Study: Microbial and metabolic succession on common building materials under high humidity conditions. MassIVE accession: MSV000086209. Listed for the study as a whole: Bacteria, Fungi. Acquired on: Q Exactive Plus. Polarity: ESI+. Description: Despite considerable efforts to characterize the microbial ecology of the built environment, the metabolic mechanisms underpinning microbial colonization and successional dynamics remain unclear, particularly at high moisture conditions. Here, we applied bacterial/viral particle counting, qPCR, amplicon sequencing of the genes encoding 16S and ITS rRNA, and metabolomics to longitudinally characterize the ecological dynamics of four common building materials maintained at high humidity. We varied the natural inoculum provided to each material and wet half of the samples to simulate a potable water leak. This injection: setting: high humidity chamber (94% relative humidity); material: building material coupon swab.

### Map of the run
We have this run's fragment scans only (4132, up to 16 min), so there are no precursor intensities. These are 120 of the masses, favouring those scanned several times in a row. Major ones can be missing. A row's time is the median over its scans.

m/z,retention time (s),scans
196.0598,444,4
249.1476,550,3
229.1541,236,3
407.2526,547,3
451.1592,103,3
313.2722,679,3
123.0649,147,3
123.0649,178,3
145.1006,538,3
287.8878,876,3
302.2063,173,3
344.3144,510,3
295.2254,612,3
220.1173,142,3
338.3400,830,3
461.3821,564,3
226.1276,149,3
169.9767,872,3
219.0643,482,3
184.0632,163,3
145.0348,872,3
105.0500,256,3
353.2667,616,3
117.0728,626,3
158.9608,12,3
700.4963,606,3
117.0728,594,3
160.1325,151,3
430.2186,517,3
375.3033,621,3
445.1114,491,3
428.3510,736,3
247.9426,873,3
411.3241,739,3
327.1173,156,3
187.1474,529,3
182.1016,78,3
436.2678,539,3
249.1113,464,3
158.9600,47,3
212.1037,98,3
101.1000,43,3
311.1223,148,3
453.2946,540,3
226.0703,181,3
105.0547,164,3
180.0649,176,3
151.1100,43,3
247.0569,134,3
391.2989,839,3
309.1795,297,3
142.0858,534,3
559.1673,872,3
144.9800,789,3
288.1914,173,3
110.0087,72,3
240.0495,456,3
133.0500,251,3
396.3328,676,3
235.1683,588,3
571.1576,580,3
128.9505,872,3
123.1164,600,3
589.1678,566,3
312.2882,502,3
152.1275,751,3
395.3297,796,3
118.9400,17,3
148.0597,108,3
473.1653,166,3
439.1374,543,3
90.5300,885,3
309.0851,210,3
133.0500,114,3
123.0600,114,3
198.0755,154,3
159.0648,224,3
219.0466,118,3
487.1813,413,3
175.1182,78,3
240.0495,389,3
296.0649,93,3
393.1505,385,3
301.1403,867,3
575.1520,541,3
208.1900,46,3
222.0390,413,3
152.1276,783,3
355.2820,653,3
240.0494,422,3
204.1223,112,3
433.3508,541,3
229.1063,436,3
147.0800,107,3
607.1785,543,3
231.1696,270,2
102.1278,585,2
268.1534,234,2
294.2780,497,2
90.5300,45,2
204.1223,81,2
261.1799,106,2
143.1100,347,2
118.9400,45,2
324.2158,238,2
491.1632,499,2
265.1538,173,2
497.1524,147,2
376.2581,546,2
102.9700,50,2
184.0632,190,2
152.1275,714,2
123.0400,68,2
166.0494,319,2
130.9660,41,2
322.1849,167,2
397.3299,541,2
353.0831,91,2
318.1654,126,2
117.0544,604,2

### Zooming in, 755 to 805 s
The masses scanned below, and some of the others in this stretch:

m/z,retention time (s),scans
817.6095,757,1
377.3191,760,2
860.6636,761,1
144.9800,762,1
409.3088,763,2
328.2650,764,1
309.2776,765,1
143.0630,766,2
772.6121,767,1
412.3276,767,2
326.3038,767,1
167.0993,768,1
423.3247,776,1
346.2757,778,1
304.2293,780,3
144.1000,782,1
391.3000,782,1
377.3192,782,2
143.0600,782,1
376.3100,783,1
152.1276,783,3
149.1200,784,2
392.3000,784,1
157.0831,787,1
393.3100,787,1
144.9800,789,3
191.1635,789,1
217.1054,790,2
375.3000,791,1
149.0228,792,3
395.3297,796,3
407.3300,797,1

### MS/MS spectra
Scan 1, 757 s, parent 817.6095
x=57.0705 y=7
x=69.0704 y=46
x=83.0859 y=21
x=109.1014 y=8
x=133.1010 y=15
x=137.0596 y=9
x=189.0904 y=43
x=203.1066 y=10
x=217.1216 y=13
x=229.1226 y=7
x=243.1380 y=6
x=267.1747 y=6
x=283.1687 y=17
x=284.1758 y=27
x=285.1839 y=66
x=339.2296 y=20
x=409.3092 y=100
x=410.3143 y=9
Best ion formula, uncertain: C56H81O4+. Another ion of the same compound would help confirm this. Confidence 0.84.
Annotated peaks:
57.0705 C4H9+
69.0704 C5H9+
83.0859 C6H11+
109.1014 C8H13+
133.1010 C10H13+
137.0596 C8H9O2+
189.0904 C12H13O2+
203.1066 C13H15O2+
217.1216 C14H17O2+
229.1226 C15H17O2+
243.1380 C16H19O2+
267.1747 C19H23O+
283.1687 C19H23O2+
284.1758 C19H24O2+•
285.1839 C19H25O2+
409.3092 C28H41O2+

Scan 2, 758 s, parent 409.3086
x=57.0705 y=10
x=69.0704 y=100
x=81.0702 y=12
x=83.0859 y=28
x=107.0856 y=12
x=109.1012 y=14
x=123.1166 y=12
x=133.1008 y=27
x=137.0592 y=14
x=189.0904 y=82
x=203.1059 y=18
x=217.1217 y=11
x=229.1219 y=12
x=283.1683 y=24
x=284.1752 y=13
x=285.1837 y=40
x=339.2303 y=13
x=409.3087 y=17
Composition C28H41O2+; not identified further. Confidence 1.00.
Annotated peaks:
57.0705 C4H9+
69.0704 C5H9+
81.0702 C6H9+
83.0859 C6H11+
107.0856 C8H11+
109.1012 C8H13+
123.1166 C9H15+
133.1008 C10H13+
137.0592 C8H9O2+
189.0904 C12H13O2+
203.1059 C13H15O2+
217.1217 C14H17O2+ (C14H24 lost)
229.1219 C15H17O2+ (C13H24 lost)
283.1683 C19H23O2+ (C9H18 lost)
285.1837 C19H25O2+ (C9H16 lost)
339.2303 C23H31O2+ (C5H10 lost)
409.3087 precursor

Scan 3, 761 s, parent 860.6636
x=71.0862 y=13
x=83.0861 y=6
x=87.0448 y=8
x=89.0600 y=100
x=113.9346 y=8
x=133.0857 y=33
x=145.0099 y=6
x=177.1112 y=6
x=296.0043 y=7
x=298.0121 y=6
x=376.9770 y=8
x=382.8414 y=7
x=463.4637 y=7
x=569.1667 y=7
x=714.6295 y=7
Likely formula C44H90O14 ([M+NH4]+, ion C44H94NO14+). Confidence 0.74.
Annotated peaks:
71.0862 C5H11+
83.0861 C6H11+
87.0448 C4H7O2+
89.0600 C4H9O2+
133.0857 C6H13O3+
177.1112 C8H17O4+
Candidates for C44H90O14 [M+NH4]+, with the chance of each:
CCCCCCCCCCCCCCCCCCOCCOCCOCCOCCOCCOCCOCCOCCOCCOCCOCCOCCOCCO 0.46
none of these 0.54

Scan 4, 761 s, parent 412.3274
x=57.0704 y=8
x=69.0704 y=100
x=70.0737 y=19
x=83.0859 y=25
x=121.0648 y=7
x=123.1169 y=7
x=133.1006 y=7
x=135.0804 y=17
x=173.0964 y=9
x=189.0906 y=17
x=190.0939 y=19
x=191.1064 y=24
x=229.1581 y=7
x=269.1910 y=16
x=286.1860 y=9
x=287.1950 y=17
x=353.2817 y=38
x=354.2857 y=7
Fragments with one fitting formula: 135.0804 C9H11O+, 133.1006 C10H13+, 123.1169 C9H15+, 121.0648 C8H9O+, 83.0859 C6H11+, 69.0704 C5H9+, 57.0704 C4H9+.

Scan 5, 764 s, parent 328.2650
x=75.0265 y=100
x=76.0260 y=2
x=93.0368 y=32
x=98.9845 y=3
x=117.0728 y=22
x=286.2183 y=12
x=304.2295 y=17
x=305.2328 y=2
Candidate ion formulas, none certain: C19H38NOS+, score 0.44. Losses from the precursor: C3H6 to 286.2183.

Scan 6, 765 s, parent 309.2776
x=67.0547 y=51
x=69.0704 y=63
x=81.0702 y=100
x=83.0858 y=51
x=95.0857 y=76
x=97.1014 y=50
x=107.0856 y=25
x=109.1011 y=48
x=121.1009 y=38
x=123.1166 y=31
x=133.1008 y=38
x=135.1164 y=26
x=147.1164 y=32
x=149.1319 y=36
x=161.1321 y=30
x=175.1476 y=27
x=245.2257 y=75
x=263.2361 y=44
Likely formula C20H36O2 ([M+H]+, ion C20H37O2+). Confidence 0.70.
Annotated peaks:
67.0547 C5H7+
69.0704 C5H9+
81.0702 C6H9+
83.0858 C6H11+
95.0857 C7H11+
97.1014 C7H13+
107.0856 C8H11+
109.1011 C8H13+
121.1009 C9H13+ (C11H24O2 lost)
123.1166 C9H15+ (C11H22O2 lost)
133.1008 C10H13+
135.1164 C10H15+ (C10H22O2 lost)
147.1164 C11H15+
149.1319 C11H17+ (C9H20O2 lost)
161.1321 C12H17+
245.2257 C18H29+
263.2361 C18H31O+ (C2H6O lost)

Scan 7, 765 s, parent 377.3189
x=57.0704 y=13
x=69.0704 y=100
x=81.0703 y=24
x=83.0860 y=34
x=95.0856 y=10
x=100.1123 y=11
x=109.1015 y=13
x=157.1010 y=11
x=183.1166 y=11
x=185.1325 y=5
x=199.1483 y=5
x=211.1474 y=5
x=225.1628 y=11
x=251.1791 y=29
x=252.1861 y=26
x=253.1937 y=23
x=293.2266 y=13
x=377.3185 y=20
Composition C28H41+; not identified further. Confidence 1.00. Likely class: Steroids and steroid derivatives.
Annotated peaks:
57.0704 C4H9+
69.0704 C5H9+
81.0703 C6H9+
83.0860 C6H11+
95.0856 C7H11+
109.1015 C8H13+
157.1010 C12H13+
183.1166 C14H15+ (C14H26 lost)
185.1325 C14H17+ (C14H24 lost)
199.1483 C15H19+ (C13H22 lost)
211.1474 C16H19+ (C12H22 lost)
225.1628 C17H21+ (C11H20 lost)
251.1791 C19H23+ (C9H18 lost)
252.1861 C19H24+•
253.1937 C19H25+ (C9H16 lost)
293.2266 C22H29+ (C6H12 lost)
377.3185 precursor

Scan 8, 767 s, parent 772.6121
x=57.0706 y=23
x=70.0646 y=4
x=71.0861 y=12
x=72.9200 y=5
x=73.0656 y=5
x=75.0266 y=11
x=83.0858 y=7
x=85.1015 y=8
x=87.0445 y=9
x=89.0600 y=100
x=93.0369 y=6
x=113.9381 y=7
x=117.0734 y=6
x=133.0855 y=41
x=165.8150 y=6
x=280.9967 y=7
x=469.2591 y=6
Tentatively CCCCCCCCCCCCCCCCCCOCCOCCOCCOCCOCCOCCOCCOCCOCCOCCOCCO or a related isomer (C40H82O12, [M+NH4]+). Confidence 0.56.
Annotated peaks:
57.0706 C4H9+
71.0861 C5H11+
73.0656 C4H9O+
83.0858 C6H11+
85.1015 C6H13+
87.0445 C4H7O2+
89.0600 C4H9O2+
133.0855 C6H13O3+

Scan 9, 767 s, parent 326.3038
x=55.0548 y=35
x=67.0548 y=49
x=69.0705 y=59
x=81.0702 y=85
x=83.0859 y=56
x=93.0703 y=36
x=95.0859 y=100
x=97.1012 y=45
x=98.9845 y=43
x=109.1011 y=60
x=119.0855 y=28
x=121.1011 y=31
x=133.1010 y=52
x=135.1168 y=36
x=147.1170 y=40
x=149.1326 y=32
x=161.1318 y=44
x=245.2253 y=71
Elutes with scan 6, and together they fit one molecule, C20H36O2, as [M+H]+ there and [M+NH4]+ here. That would make the ion C20H40NO2+.
Annotated peaks:
55.0548 C4H7+
67.0548 C5H7+
69.0705 C5H9+
81.0702 C6H9+
83.0859 C6H11+
93.0703 C7H9+
95.0859 C7H11+
97.1012 C7H13+
109.1011 C8H13+
119.0855 C9H11+
121.1011 C9H13+
133.1010 C10H13+
135.1168 C10H15+
147.1170 C11H15+
149.1326 C11H17+
161.1318 C12H17+
245.2253 C18H29+

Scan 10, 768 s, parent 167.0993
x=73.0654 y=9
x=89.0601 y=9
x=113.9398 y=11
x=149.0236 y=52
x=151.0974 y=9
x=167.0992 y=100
Not annotated.

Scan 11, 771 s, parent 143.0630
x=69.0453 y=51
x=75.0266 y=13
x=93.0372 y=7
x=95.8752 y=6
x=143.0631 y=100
Likely formula C6H10N2S ([M+H]+, ion C6H11N2S+). This scan alone may not settle the call. Confidence 0.81.
Annotated peaks:
69.0453 C3H5N2+ (C3H6S lost)
75.0266 C3H7S+ (C3H4N2 lost)
143.0631 precursor
Candidates for C6H10N2S [M+H]+, with the chance of each:
3-imidazol-1-ylpropane-1-thiol, SCCCn1ccnc1 0.43
1-imidazol-1-ylpropane-2-thiol, CC(S)Cn1ccnc1 0.03
none of these 0.54

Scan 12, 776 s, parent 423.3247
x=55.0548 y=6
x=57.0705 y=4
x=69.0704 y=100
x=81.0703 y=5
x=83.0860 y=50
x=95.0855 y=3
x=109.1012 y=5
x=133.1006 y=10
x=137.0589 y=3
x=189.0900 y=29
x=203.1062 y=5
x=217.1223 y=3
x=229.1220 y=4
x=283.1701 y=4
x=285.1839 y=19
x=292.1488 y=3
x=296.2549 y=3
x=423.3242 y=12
Likely formula C29H42O2 ([M+H]+, ion C29H43O2+). Confidence 0.73.
Annotated peaks:
55.0548 C4H7+
69.0704 C5H9+
81.0703 C6H9+
83.0860 C6H11+
109.1012 C8H13+
133.1006 C10H13+
189.0900 C12H13O2+
203.1062 C13H15O2+
285.1839 C19H25O2+ (C10H18 lost)
423.3242 precursor
Candidates for C29H42O2 [M+H]+, with the chance of each:
CCC(C=CC(C)C1CCC2C3=CC(=O)C4=CC(=O)CCC4(C)C3CCC21C)C(C)C 0.15
CCC(C=CC(C)C1CCC2C3=C(CCC21C)C1(C)CCC(=O)CC1=CC3=O)C(C)C (in silico) 0.05
none of these 0.80

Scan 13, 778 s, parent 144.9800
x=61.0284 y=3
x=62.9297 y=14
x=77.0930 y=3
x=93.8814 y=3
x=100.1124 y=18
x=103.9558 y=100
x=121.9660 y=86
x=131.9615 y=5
Reads as inorganic or metal-containing ion. Confidence 0.80.

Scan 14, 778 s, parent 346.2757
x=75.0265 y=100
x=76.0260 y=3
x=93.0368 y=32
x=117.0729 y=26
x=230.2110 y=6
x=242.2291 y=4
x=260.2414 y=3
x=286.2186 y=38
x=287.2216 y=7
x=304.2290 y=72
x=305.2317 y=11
Candidate ion formulas, none certain: C19H40NO2S+, score 0.22. Losses from the precursor: C3H6 to 304.2290.

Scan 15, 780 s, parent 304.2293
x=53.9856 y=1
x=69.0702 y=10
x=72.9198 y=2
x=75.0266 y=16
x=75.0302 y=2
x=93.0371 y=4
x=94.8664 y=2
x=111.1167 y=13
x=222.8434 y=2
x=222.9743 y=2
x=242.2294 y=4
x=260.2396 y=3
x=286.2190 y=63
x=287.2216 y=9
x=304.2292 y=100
Candidate ion formulas, none certain: C16H34NO2S+, score 0.53. Top candidate: [M+H]+ of C16H33NO2S. If C16H34NO2S+: assigned product ions: 286.2190 C16H32NOS+, 260.2396 C15H34NS+, 111.1167 C8H15+, 93.0371 C3H9OS+, 75.0266 C3H7S+, 69.0702 C5H9+. Losses from the precursor: H2O to 286.2190.

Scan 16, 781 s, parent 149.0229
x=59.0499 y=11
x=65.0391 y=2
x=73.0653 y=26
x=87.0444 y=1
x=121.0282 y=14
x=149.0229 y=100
Composition C8H5O3+; not identified further.

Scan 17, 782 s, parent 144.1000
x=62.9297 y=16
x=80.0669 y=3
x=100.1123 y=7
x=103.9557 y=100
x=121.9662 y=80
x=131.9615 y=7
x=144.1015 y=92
Reads as inorganic or metal-containing ion. Confidence 0.80.

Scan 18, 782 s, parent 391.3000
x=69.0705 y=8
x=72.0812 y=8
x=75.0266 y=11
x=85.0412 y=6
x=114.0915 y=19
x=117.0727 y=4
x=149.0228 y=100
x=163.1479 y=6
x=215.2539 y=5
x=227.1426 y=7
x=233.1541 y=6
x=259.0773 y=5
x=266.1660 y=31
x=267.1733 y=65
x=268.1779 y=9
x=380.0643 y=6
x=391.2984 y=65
Fragments with one fitting formula: 163.1479 C12H19+, 114.0915 C6H12NO+, 72.0812 C4H10N+, 69.0705 C5H9+.

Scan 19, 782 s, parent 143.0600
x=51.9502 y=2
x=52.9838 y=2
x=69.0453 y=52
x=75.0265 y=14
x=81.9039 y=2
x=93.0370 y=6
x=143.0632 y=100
Candidate ion formulas, none certain: C9H7N2+, score 0.68. Top candidate: [M+H]+ of C9H6N2. Fragments with one fitting formula: 69.0453 C3H5N2+.

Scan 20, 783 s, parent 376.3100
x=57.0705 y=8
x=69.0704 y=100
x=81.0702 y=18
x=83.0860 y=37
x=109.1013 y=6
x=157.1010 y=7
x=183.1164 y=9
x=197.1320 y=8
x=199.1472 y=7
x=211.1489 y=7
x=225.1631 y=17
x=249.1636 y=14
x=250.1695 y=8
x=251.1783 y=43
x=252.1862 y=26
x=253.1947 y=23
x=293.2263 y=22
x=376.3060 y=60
Fragments with one fitting formula: 157.1010 C12H13+, 109.1013 C8H13+, 83.0860 C6H11+, 81.0702 C6H9+, 69.0704 C5H9+, 57.0705 C4H9+.

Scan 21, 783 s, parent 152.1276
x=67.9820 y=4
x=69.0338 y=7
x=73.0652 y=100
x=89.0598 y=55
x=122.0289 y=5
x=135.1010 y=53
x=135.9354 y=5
[M+NH4]+ of C6H14O3, probably 2-(2-Ethoxyethoxy)ethanol, CCOCCOCCO. Confidence 0.80.
Annotated peaks:
69.0338 C4H5O+
73.0652 C4H9O+ (*CCOCC)
89.0598 C4H9O2+
135.1010 C6H15O3+ (NH3 lost)
Candidates for C6H14O3 [M+NH4]+, with the chance of each:
2-(2-Ethoxyethoxy)ethanol, CCOCCOCCO 0.80
none of these 0.20

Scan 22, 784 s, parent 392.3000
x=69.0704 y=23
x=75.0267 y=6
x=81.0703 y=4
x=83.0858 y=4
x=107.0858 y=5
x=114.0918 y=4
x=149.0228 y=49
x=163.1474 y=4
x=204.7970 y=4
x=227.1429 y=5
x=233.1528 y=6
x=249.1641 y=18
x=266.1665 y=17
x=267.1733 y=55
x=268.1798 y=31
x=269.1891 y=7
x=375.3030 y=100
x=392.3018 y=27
Fragments with one fitting formula: 107.0858 C8H11+, 69.0704 C5H9+.

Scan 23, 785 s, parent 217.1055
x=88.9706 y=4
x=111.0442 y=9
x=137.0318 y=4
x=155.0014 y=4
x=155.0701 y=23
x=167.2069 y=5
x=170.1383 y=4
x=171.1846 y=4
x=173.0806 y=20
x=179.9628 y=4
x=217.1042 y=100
Candidate ion formulas, none certain: C10H17O5+, score 0.18. Fragments with one fitting formula: 155.0701 C8H11O3+, 111.0442 C6H7O2+.

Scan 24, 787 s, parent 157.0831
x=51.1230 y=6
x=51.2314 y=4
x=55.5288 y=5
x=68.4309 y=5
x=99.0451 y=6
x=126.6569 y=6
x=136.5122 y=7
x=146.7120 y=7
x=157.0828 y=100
Best ion formula, uncertain: C6H14NaO3+. Another ion of the same compound would help confirm this.

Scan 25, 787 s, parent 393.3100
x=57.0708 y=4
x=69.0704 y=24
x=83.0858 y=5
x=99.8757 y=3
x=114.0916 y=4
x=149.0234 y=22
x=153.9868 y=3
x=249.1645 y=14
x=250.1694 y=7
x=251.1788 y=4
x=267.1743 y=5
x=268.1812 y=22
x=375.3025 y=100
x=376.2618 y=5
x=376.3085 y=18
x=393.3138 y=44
Candidate ion formulas, none certain: C21H46O4P+, score 0.08. Fragments with one fitting formula: 69.0704 C5H9+.

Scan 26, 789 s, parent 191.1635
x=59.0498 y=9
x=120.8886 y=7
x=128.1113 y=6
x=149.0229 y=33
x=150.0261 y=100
Best ion formula, uncertain: C10H23O3+. This spectrum alone may not be enough to confirm it. Much of the strong signal is not assigned to this ion.

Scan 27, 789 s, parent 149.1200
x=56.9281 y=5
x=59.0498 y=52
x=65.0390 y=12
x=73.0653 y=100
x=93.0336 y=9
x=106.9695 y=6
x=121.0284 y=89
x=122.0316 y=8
Not annotated.

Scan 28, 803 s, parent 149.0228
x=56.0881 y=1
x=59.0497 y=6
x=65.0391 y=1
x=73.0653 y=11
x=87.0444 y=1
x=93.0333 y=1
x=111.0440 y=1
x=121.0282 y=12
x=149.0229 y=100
Composition C8H5O3+; not identified further.

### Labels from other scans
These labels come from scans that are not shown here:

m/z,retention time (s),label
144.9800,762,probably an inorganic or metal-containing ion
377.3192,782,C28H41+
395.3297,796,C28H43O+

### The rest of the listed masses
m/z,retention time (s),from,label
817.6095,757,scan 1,tentatively C56H81O4+
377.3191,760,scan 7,C28H41+
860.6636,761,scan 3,probably C44H90O14 [M+NH4]+
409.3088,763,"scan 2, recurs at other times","C28H41O2+ (perhaps background, or a peak's tail)"
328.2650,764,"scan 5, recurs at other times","unlabelled (perhaps background, or a peak's tail)"
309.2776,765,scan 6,probably C20H36O2 [M+H]+
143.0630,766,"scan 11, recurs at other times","probably C6H10N2S [M+H]+ (perhaps background, or a peak's tail)"
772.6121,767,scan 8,"tentatively CCCCCCCCCCCCCCCCCCOCCOCCOCCOCCOCCOCCOCCOCCOCCOCCOCCO or an isomer, C40H82O12 [M+NH4]+, usually a lab contaminant"
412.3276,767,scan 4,unlabelled
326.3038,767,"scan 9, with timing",probably [M+NH4]+ of the molecule that gives 309.2776 (C20H36O2)
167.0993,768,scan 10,unlabelled
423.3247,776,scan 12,probably C29H42O2 [M+H]+
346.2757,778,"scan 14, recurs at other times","unlabelled (perhaps background, or a peak's tail)"
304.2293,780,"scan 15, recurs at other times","unlabelled (perhaps background, or a peak's tail)"
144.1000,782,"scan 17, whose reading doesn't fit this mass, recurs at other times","unlabelled (perhaps background, or a peak's tail)"
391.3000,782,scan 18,unlabelled
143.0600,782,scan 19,unlabelled
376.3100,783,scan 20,unlabelled
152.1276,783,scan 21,"likely 2-(2-Ethoxyethoxy)ethanol, C6H14O3 [M+NH4]+, usually a lab contaminant"
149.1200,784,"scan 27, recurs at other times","unlabelled (perhaps background, or a peak's tail)"
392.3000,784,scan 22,unlabelled
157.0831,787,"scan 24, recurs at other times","tentatively C6H14NaO3+ (perhaps background, or a peak's tail)"
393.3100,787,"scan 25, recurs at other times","unlabelled (perhaps background, or a peak's tail)"
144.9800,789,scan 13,probably an inorganic or metal-containing ion
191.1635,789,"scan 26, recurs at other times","tentatively C10H23O3+ (the spectrum may be mixed) (perhaps background, or a peak's tail)"
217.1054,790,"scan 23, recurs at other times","unlabelled (perhaps background, or a peak's tail)"
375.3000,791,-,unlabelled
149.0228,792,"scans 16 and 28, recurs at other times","probably C8H5O3+ (perhaps background, or a peak's tail)"
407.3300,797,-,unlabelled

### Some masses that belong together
- At 765 s, 2 masses probably come from one molecule, C20H36O2: 309.2776 [M+H]+ and 326.3038 [M+NH4]+.